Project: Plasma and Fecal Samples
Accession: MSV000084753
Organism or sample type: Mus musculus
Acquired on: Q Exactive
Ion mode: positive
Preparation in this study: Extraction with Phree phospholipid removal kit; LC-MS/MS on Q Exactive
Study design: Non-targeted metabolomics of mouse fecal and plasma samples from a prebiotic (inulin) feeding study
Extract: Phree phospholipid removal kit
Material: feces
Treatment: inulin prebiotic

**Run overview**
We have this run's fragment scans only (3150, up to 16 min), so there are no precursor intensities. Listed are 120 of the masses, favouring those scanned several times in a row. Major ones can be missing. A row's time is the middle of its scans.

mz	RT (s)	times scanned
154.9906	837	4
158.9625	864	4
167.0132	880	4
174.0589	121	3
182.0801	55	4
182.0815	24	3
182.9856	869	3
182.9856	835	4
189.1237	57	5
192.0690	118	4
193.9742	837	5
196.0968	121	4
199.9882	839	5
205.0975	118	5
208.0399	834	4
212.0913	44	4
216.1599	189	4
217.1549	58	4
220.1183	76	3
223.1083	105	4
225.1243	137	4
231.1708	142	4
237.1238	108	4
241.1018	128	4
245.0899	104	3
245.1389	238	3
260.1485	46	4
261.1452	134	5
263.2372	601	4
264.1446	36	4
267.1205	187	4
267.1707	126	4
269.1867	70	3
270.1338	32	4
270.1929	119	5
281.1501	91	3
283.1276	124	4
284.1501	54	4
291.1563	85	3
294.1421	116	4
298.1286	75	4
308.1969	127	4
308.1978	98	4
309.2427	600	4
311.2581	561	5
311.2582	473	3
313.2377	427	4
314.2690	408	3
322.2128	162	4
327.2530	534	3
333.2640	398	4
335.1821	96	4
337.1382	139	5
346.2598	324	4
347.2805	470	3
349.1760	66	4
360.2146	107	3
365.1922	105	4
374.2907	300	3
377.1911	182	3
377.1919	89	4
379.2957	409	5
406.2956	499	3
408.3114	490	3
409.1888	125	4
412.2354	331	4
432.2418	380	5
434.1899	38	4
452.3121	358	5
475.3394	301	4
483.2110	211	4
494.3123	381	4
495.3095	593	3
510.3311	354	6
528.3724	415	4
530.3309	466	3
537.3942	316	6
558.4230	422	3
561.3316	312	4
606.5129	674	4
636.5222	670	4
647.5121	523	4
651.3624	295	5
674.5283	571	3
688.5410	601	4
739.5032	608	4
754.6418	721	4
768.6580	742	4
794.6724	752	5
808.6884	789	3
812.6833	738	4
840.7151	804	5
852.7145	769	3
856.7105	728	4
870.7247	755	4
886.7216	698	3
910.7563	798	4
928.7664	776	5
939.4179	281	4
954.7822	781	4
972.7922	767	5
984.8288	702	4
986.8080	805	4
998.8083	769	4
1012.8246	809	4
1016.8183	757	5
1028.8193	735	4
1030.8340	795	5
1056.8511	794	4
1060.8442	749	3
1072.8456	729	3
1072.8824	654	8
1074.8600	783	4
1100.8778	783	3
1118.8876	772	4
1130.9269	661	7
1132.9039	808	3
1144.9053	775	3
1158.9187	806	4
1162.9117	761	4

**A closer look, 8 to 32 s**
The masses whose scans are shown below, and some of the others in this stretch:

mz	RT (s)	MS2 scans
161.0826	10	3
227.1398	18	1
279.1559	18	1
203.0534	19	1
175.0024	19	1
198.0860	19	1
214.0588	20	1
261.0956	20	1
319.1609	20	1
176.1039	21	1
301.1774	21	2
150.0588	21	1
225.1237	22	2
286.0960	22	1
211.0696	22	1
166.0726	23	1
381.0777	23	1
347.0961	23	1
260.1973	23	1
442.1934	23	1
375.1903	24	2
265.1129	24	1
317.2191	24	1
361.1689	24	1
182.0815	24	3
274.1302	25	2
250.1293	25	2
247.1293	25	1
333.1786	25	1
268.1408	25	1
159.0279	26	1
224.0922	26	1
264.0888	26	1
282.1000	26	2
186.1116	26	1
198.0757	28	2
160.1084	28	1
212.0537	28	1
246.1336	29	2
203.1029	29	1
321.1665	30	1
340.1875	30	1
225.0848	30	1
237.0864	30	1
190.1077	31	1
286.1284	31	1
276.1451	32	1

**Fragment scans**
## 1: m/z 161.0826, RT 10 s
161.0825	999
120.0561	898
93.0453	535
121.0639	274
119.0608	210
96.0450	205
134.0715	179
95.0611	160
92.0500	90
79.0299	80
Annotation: Composition C8H9N4+; not identified further.
Assigned peaks: 161.0825 C8H9N4+ (precursor); 134.0715 C7H8N3+ loss of HCN; 121.0639 C6H7N3+•; 120.0561 C6H6N3+ loss of C2H3N; 119.0608 C7H7N2+ loss of CH2N2; 95.0611 C5H7N2+ loss of C3H2N2; 93.0453 C5H5N2+ loss of C3H4N2; 92.0500 C6H6N+ loss of C2H3N3; 79.0299 C4H3N2+ loss of C4H6N2

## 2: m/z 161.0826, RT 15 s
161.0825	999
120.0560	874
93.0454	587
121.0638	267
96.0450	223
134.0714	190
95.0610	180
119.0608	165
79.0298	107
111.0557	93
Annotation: Composition C8H9N4+; not identified further.
Assigned peaks: 161.0825 C8H9N4+ (precursor); 134.0714 C7H8N3+ loss of HCN; 121.0638 C6H7N3+•; 120.0560 C6H6N3+ loss of C2H3N; 119.0608 C7H7N2+ loss of CH2N2; 95.0610 C5H7N2+ loss of C3H2N2; 93.0454 C5H5N2+ loss of C3H4N2; 79.0298 C4H3N2+ loss of C4H6N2

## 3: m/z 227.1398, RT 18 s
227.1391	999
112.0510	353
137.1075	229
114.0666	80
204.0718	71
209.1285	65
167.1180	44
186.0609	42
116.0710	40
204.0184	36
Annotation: Best ion formula, uncertain: C11H19N2O3+. This scan alone may not settle the call.

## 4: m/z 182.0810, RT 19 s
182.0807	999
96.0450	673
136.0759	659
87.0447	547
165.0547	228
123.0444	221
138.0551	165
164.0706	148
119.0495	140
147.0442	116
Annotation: Tentatively Tyrosine, NC(Cc1ccc(O)cc1)C(=O)O (C9H11NO3, [M+H]+).
Assigned peaks: 182.0807 C9H12NO3+ (precursor); 165.0547 C9H9O3+ loss of NH3; 164.0706 C9H10NO2+ loss of H2O; 147.0442 C9H7O2+ loss of H2O + NH3; 138.0551 C7H8NO2+ loss of C2H4O; 136.0759 C8H10NO+ loss of CH2O2; 123.0444 C7H7O2+ loss of C2H5NO; 119.0495 C8H7O+ loss of CH5NO2; 96.0450 C5H6NO+ loss of C4H6O2; 87.0447 C4H7O2+ loss of C5H5NO
Candidates for C9H11NO3 [M+H]+, with the chance of each: Tyrosine, NC(Cc1ccc(O)cc1)C(=O)O 0.64; other 0.36

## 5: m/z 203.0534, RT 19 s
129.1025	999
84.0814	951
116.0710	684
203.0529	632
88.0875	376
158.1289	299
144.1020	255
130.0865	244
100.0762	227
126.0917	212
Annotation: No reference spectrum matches. Formula: undetermined.

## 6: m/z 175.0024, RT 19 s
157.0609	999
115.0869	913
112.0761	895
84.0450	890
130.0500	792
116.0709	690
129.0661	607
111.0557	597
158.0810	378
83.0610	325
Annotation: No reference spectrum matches. Formula: undetermined.

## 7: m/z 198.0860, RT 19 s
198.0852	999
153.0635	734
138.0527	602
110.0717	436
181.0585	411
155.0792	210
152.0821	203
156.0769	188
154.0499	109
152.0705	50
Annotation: C6H13N3O3, [M+Na]+: Citrulline or an isomer (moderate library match). N=C(O)NCCCC(N)C(=O)O.
Assigned peaks: 198.0852 C6H13N3NaO3+ (precursor); 181.0585 C6H10N2NaO3+ loss of NH3; 155.0792 C5H12N2NaO2+ loss of HNCO; 153.0635 C5H10N2NaO2+ loss of CH3NO; 138.0527 C5H9NNaO2+ loss of CH4N2O

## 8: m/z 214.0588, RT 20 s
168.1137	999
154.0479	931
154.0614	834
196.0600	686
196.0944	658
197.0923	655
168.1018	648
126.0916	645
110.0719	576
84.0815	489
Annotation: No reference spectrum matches. Formula: undetermined.

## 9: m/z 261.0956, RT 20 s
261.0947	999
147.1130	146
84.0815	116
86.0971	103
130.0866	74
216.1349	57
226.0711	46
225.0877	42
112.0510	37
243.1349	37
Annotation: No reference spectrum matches. Formula: undetermined. Low-mass fragments fit 130.0866 C6H12NO2+, 86.0971 C5H12N+, 84.0815 C5H10N+. Commonly read as 86.0971 (leucine or isoleucine immonium), 84.0815 (lysine or pipecolate immonium), though other structures fit.

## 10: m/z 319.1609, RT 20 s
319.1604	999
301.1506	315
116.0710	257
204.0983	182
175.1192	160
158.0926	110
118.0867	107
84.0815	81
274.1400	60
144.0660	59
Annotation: Likely formula C12H22N4O6 ([M+H]+, ion C12H23N4O6+).
Assigned peaks: 319.1604 C12H23N4O6+ (precursor); 301.1506 C12H21N4O5+ loss of H2O; 274.1400 C11H20N3O5+ loss of CH3NO; 204.0983 C7H14N3O4+ loss of C5H9NO2; 175.1192 C6H15N4O2+ loss of C6H8O4; 158.0926 C6H12N3O2+ loss of C6H11NO4; 144.0660 C6H10NO3+ loss of C6H13N3O3; 118.0867 C5H12NO2+; 116.0710 C5H10NO2+; 84.0815 C5H10N+

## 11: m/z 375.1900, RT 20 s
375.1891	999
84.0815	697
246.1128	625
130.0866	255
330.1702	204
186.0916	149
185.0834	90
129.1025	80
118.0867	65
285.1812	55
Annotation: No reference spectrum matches. Formula: undetermined. Mass differences fit CH3NO to 330.1702. Low-mass fragments fit 130.0866 C6H12NO2+, 129.1025 C6H13N2O+, 118.0867 C5H12NO2+, 84.0815 C5H10N+. Commonly read as 84.0815 (lysine or pipecolate immonium), though other structures fit.

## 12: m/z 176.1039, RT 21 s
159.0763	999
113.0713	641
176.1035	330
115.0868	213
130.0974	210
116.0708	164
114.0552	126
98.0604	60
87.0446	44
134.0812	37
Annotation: Appears at about the same time as scan 7, and the two masses fit one molecule, C6H13N3O3, as [M+Na]+ there and [M+H]+ here. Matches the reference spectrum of Citrulline. Formula C6H13N3O3, ion [M+H]+, structure N=C(O)NCCCC(N)C(=O)O. Stereochemistry is not determined.
Assigned peaks: 176.1035 C6H14N3O3+ (precursor); 159.0763 C6H11N2O3+ loss of NH3; 116.0708 C5H10NO2+ loss of CH4N2O; 115.0868 C5H11N2O+ loss of CH3NO2; 114.0552 C5H8NO2+ loss of CH6N2O; 113.0713 C5H9N2O+ loss of CH5NO2

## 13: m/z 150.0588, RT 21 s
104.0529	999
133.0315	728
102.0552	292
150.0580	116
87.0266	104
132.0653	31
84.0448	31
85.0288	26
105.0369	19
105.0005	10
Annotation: Composition C5H12NO2S+; not identified further.
Assigned peaks: 150.0580 C5H12NO2S+ (precursor); 133.0315 C5H9O2S+ loss of NH3; 104.0529 C4H10NS+ loss of CH2O2; 102.0552 C4H8NO2+ loss of CH4S; 87.0266 C4H7S+ loss of CH5NO2

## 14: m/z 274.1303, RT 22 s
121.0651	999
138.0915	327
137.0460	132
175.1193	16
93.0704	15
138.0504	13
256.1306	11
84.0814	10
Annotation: Formula only (level 4): C13H15N5O2, [M+H]+.
Assigned peaks: 138.0915 C8H12NO+ loss of C5H4N4O; 137.0460 C5H5N4O+ loss of C8H11NO; 121.0651 C8H9O+ loss of C5H7N5O

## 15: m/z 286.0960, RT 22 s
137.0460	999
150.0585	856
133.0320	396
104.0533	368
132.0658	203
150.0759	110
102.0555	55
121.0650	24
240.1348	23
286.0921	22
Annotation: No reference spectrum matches. Formula: undetermined. Low-mass fragments fit 132.0658 C5H10NO3+, 102.0555 C4H8NO2+.

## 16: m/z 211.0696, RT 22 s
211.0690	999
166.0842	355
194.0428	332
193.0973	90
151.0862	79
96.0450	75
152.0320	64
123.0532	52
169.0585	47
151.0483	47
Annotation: Best ion formula, uncertain: C7H12N2NaO4+.

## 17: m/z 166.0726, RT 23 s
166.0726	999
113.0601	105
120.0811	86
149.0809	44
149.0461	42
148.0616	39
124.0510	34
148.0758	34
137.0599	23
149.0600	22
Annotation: Composition C6H8N5O+; not identified further. This scan alone may not settle the call.

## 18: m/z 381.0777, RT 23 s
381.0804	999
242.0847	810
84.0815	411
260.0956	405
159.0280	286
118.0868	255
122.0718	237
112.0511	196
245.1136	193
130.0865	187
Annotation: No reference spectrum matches. Formula: undetermined. Low-mass fragments fit 118.0868 C5H12NO2+, 84.0815 C5H10N+. Commonly read as 84.0815 (lysine or pipecolate immonium), though other structures fit.

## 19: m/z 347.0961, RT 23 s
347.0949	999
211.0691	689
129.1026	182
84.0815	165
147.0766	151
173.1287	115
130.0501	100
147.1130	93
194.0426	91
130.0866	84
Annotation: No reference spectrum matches. Tentative formulas, best first: C13H16N4NaO6+ 0.12. Low-mass fragments fit 147.0766 C5H11N2O3+, 130.0866 C6H12NO2+, 130.0501 C5H8NO3+, 129.1026 C6H13N2O+, 84.0815 C5H10N+. Commonly read as 84.0815 (lysine or pipecolate immonium), though other structures fit.

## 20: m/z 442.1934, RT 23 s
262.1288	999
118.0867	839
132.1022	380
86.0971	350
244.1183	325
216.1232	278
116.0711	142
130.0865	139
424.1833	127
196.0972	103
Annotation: Likely formula C17H31NO12 ([M+H]+, ion C17H32NO12+).
Assigned peaks: 424.1833 C17H30NO11+ loss of H2O; 262.1288 C11H20NO6+ loss of C6H12O6; 244.1183 C11H18NO5+ loss of C6H14O7; 216.1232 C10H18NO4+; 196.0972 C10H14NO3+; 132.1022 C6H14NO2+; 130.0865 C6H12NO2+; 118.0867 C5H12NO2+; 116.0711 C5H10NO2+; 86.0971 C5H12N+

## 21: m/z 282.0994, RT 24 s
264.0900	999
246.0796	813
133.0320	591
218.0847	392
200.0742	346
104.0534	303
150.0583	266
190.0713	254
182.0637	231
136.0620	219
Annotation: Best ion formula, uncertain: C13H16NO6+.

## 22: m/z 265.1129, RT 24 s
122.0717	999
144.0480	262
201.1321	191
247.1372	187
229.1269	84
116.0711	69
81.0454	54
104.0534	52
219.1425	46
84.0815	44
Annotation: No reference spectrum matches. Formula: undetermined. Low-mass fragments fit 81.0454 C4H5N2+.

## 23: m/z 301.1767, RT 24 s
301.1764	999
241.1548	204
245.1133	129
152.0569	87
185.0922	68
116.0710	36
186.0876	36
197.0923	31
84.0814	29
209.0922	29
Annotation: Best ion formula, uncertain: C14H25N2O5+. This spectrum alone may not be enough to confirm it.
Assigned peaks: 301.1764 C14H25N2O5+ (precursor); 245.1133 C10H17N2O5+ loss of C4H8; 241.1548 C12H21N2O3+ loss of C2H4O2; 197.0923 C9H13N2O3+ loss of C5H12O2; 185.0922 C8H13N2O3+ loss of C6H12O2; 116.0710 C5H10NO2+ loss of C9H15NO3; 84.0814 C5H10N+

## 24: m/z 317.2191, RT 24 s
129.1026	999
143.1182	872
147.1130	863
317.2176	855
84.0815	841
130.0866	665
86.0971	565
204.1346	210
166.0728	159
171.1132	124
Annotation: [M+H]+ of C14H28N4O4; a weak lead is glycylisoleucyllysine, CCC(C)C(NC(=O)CN)C(=O)NC(CCCCN)C(=O)O or something close to it.
Assigned peaks: 317.2176 C14H29N4O4+ (precursor); 204.1346 C8H18N3O3+ loss of C6H11NO; 171.1132 C8H15N2O2+ loss of C6H14N2O2; 147.1130 C6H15N2O2+ loss of C8H14N2O2; 143.1182 C7H15N2O+ loss of C7H14N2O3; 130.0866 C6H12NO2+ loss of C8H17N3O2; 129.1026 C6H13N2O+ loss of C8H16N2O3; 86.0971 C5H12N+; 84.0815 C5H10N+
Candidates for C14H28N4O4 [M+H]+, with the chance of each: glycylisoleucyllysine, CCC(C)C(NC(=O)CN)C(=O)NC(CCCCN)C(=O)O 0.09; glycylleucyllysine, CC(C)CC(NC(=O)CN)C(=O)NC(CCCCN)C(=O)O 0.04; other 0.87

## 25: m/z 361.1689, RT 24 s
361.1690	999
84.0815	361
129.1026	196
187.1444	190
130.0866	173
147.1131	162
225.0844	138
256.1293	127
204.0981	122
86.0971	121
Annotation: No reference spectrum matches. Tentative formulas, best first: C18H25N4O2S+ 0.15. Low-mass fragments fit 147.1131 C6H15N2O2+, 130.0866 C6H12NO2+, 129.1026 C6H13N2O+, 86.0971 C5H12N+, 84.0815 C5H10N+. Commonly read as 86.0971 (leucine or isoleucine immonium), 84.0815 (lysine or pipecolate immonium), though other structures fit.

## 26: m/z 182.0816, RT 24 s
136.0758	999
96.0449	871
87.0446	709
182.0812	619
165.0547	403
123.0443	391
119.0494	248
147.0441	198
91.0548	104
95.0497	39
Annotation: Composition C9H12NO3+; not identified further.
Assigned peaks: 182.0812 C9H12NO3+ (precursor); 165.0547 C9H9O3+ loss of NH3; 147.0441 C9H7O2+ loss of H2O + NH3; 136.0758 C8H10NO+ loss of CH2O2; 123.0443 C7H7O2+ loss of C2H5NO; 119.0494 C8H7O+ loss of CH5NO2; 96.0449 C5H6NO+ loss of C4H6O2; 91.0548 C7H7+ loss of C2H5NO3; 87.0446 C4H7O2+ loss of C5H5NO

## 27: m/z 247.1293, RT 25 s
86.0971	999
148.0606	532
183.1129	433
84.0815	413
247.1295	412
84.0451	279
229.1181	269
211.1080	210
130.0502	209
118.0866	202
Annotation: Likely formula C10H18N2O5 ([M+H]+, ion C10H19N2O5+). This scan alone may not settle the call.
Assigned peaks: 247.1295 C10H19N2O5+ (precursor); 229.1181 C10H17N2O4+ loss of H2O; 211.1080 C10H15N2O3+ loss of 2 H2O; 183.1129 C9H15N2O2+ loss of CH2O2 + H2O; 148.0606 C5H10NO4+ loss of C5H9NO; 130.0502 C5H8NO3+ loss of C5H11NO2; 118.0866 C5H12NO2+ loss of C5H7NO3; 86.0971 C5H12N+ loss of C5H7NO5; 84.0815 C5H10N+ loss of C5H9NO5; 84.0451 C4H6NO+ loss of C6H13NO4

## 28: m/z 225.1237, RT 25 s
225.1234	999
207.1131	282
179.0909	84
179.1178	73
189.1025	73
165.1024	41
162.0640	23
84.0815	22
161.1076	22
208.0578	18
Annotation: Composition C11H17N2O3+; not identified further.
Assigned peaks: 225.1234 C11H17N2O3+ (precursor); 207.1131 C11H15N2O2+ loss of H2O; 189.1025 C11H13N2O+ loss of 2 H2O; 179.1178 C10H15N2O+ loss of CH2O2; 165.1024 C9H13N2O+ loss of C2H4O2; 161.1076 C10H13N2+ loss of CH2O2 + H2O; 84.0815 C5H10N+ loss of C6H7NO3

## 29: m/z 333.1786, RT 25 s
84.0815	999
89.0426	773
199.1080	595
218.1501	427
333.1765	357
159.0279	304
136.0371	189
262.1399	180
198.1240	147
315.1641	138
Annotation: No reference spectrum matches. Formula: undetermined. Low-mass fragments fit 84.0815 C5H10N+. Commonly read as 84.0815 (lysine or pipecolate immonium), though other structures fit.

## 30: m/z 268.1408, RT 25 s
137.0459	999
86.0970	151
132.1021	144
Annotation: Likely formula C11H17N5O3 ([M+H]+, ion C11H18N5O3+). Likely class: Carboxylic acids and derivatives.
Assigned peaks: 137.0459 C5H5N4O+ loss of C6H13NO2; 132.1021 C6H14NO2+ loss of C5H4N4O; 86.0970 C5H12N+ loss of C6H6N4O3

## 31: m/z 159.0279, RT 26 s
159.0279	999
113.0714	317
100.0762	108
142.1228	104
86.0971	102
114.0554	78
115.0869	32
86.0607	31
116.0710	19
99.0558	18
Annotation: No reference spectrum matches. Formula: undetermined.

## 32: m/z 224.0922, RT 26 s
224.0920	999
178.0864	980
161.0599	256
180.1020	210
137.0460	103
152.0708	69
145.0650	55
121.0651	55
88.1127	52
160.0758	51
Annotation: Composition C11H14NO4+; not identified further.
Assigned peaks: 224.0920 C11H14NO4+ (precursor); 180.1020 C10H14NO2+ loss of CO2; 178.0864 C10H12NO2+ loss of CH2O2; 161.0599 C10H9O2+ loss of CH5NO2; 160.0758 C10H10NO+ loss of CH2O2 + H2O; 152.0708 C8H10NO2+ loss of C3H4O2; 145.0650 C10H9O+ loss of CH5NO3; 121.0651 C8H9O+ loss of C3H5NO3

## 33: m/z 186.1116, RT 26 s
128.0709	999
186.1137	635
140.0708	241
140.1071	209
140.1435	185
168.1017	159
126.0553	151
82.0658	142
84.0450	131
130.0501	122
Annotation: Likely formula C9H15NO3 ([M+H]+, ion C9H16NO3+).
Assigned peaks: 186.1137 C9H16NO3+ (precursor); 168.1017 C9H14NO2+ loss of H2O; 140.1071 C8H14NO+ loss of CH2O2; 140.0708 C7H10NO2+ loss of C2H6O; 130.0501 C5H8NO3+ loss of C4H8; 128.0709 C6H10NO2+ loss of C3H6O; 126.0553 C6H8NO2+ loss of C3H8O; 84.0450 C4H6NO+ loss of C5H10O2; 82.0658 C5H8N+ loss of C4H8O3
Candidates for C9H15NO3 [M+H]+, with the chance of each: CC(=O)CCN1CCCC1C(=O)O (in silico) 0.13; CC(=O)CC(C)NC1CCOC1=O (in silico) 0.06; other 0.81

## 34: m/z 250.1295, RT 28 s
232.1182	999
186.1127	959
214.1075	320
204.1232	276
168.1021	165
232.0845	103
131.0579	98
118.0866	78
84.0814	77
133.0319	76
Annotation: Likely formula C10H19NO6 ([M+H]+, ion C10H20NO6+).
Assigned peaks: 232.1182 C10H18NO5+ loss of H2O; 214.1075 C10H16NO4+ loss of 2 H2O; 204.1232 C9H18NO4+ loss of CH2O2; 186.1127 C9H16NO3+ loss of CH2O2 + H2O; 168.1021 C9H14NO2+; 118.0866 C5H12NO2+ loss of C5H8O4; 84.0814 C5H10N+ loss of C5H10O6
Candidates for C10H19NO6 [M+H]+, with the chance of each: CC(C)C(NCC1(O)OCC(O)C1O)C(=O)O (in silico) 0.14; CC(C)C(NCC(=O)C(O)C(O)CO)C(=O)O 0.13; O=C(O)CCCCNCC1(O)OCC(O)C1O 0.04; other 0.69

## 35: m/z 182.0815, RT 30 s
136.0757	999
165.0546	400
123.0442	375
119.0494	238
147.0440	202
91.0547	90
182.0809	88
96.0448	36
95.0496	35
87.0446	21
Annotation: C9H11NO3, seen as [M+H]+. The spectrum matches Tyrosine, C(N)(Cc1ccc(O)cc1)C(=O)O (MSI level 2). Regioisomers cannot be ruled out by MS2.
Assigned peaks: 182.0809 C9H12NO3+ (precursor); 165.0546 C9H9O3+ loss of NH3; 147.0440 C9H7O2+ loss of H2O + NH3; 136.0757 C8H10NO+ loss of CH2O2; 123.0442 C7H7O2+ loss of C2H5NO; 119.0494 C8H7O+ loss of CH5NO2; 95.0496 C6H7O+ loss of C3H5NO2; 91.0547 C7H7+ loss of C2H5NO3

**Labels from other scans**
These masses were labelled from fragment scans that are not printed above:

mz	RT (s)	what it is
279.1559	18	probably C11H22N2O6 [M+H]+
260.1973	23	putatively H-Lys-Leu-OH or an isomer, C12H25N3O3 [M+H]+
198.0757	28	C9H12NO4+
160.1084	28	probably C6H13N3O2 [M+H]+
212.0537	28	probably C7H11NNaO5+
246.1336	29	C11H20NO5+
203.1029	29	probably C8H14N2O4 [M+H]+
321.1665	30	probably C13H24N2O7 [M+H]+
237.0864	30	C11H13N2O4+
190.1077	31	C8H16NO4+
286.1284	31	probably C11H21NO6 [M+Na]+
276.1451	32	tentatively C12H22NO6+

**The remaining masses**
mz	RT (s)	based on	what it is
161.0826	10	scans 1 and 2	C8H9N4+
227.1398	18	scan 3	tentatively C11H19N2O3+
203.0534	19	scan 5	unlabelled
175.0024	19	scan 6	unlabelled
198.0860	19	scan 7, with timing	probably [M+Na]+ of the molecule that gives 176.1039 (putatively Citrulline)
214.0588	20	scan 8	unlabelled
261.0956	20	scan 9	unlabelled
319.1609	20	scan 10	probably C12H22N4O6 [M+H]+
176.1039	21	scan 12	putatively Citrulline, C6H13N3O3 [M+H]+
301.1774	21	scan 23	tentatively C14H25N2O5+
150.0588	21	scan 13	C5H12NO2S+
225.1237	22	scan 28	C11H17N2O3+
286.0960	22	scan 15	unlabelled
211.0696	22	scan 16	tentatively C7H12N2NaO4+
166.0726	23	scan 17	probably C6H8N5O+
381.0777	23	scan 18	unlabelled
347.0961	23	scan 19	unlabelled
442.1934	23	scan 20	probably C17H31NO12 [M+H]+
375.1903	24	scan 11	unlabelled
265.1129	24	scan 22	unlabelled
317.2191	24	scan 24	tentatively glycylisoleucyllysine or an isomer, C14H28N4O4 [M+H]+
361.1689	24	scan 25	unlabelled
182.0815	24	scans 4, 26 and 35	putatively Tyrosine, C9H11NO3 [M+H]+
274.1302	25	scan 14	probably C13H15N5O2 [M+H]+
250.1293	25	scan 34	probably C10H19NO6 [M+H]+
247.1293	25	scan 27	probably C10H18N2O5 [M+H]+
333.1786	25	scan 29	unlabelled
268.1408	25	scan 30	probably C11H17N5O3 [M+H]+
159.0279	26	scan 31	unlabelled
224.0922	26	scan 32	C11H14NO4+
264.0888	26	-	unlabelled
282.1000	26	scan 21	tentatively C13H16NO6+
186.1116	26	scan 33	probably C9H15NO3 [M+H]+
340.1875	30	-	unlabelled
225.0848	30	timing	probably [M+Na]+ of the molecule that gives 203.1029 (C8H14N2O4)

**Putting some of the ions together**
- At 21 s, 2 masses probably come from one molecule, putatively Citrulline (C6H13N3O3): 176.1039 [M+H]+ and 198.0860 [M+Na]+.
- At 29 s, 2 masses probably come from one molecule, C8H14N2O4: 203.1029 [M+H]+ and 225.0848 [M+Na]+.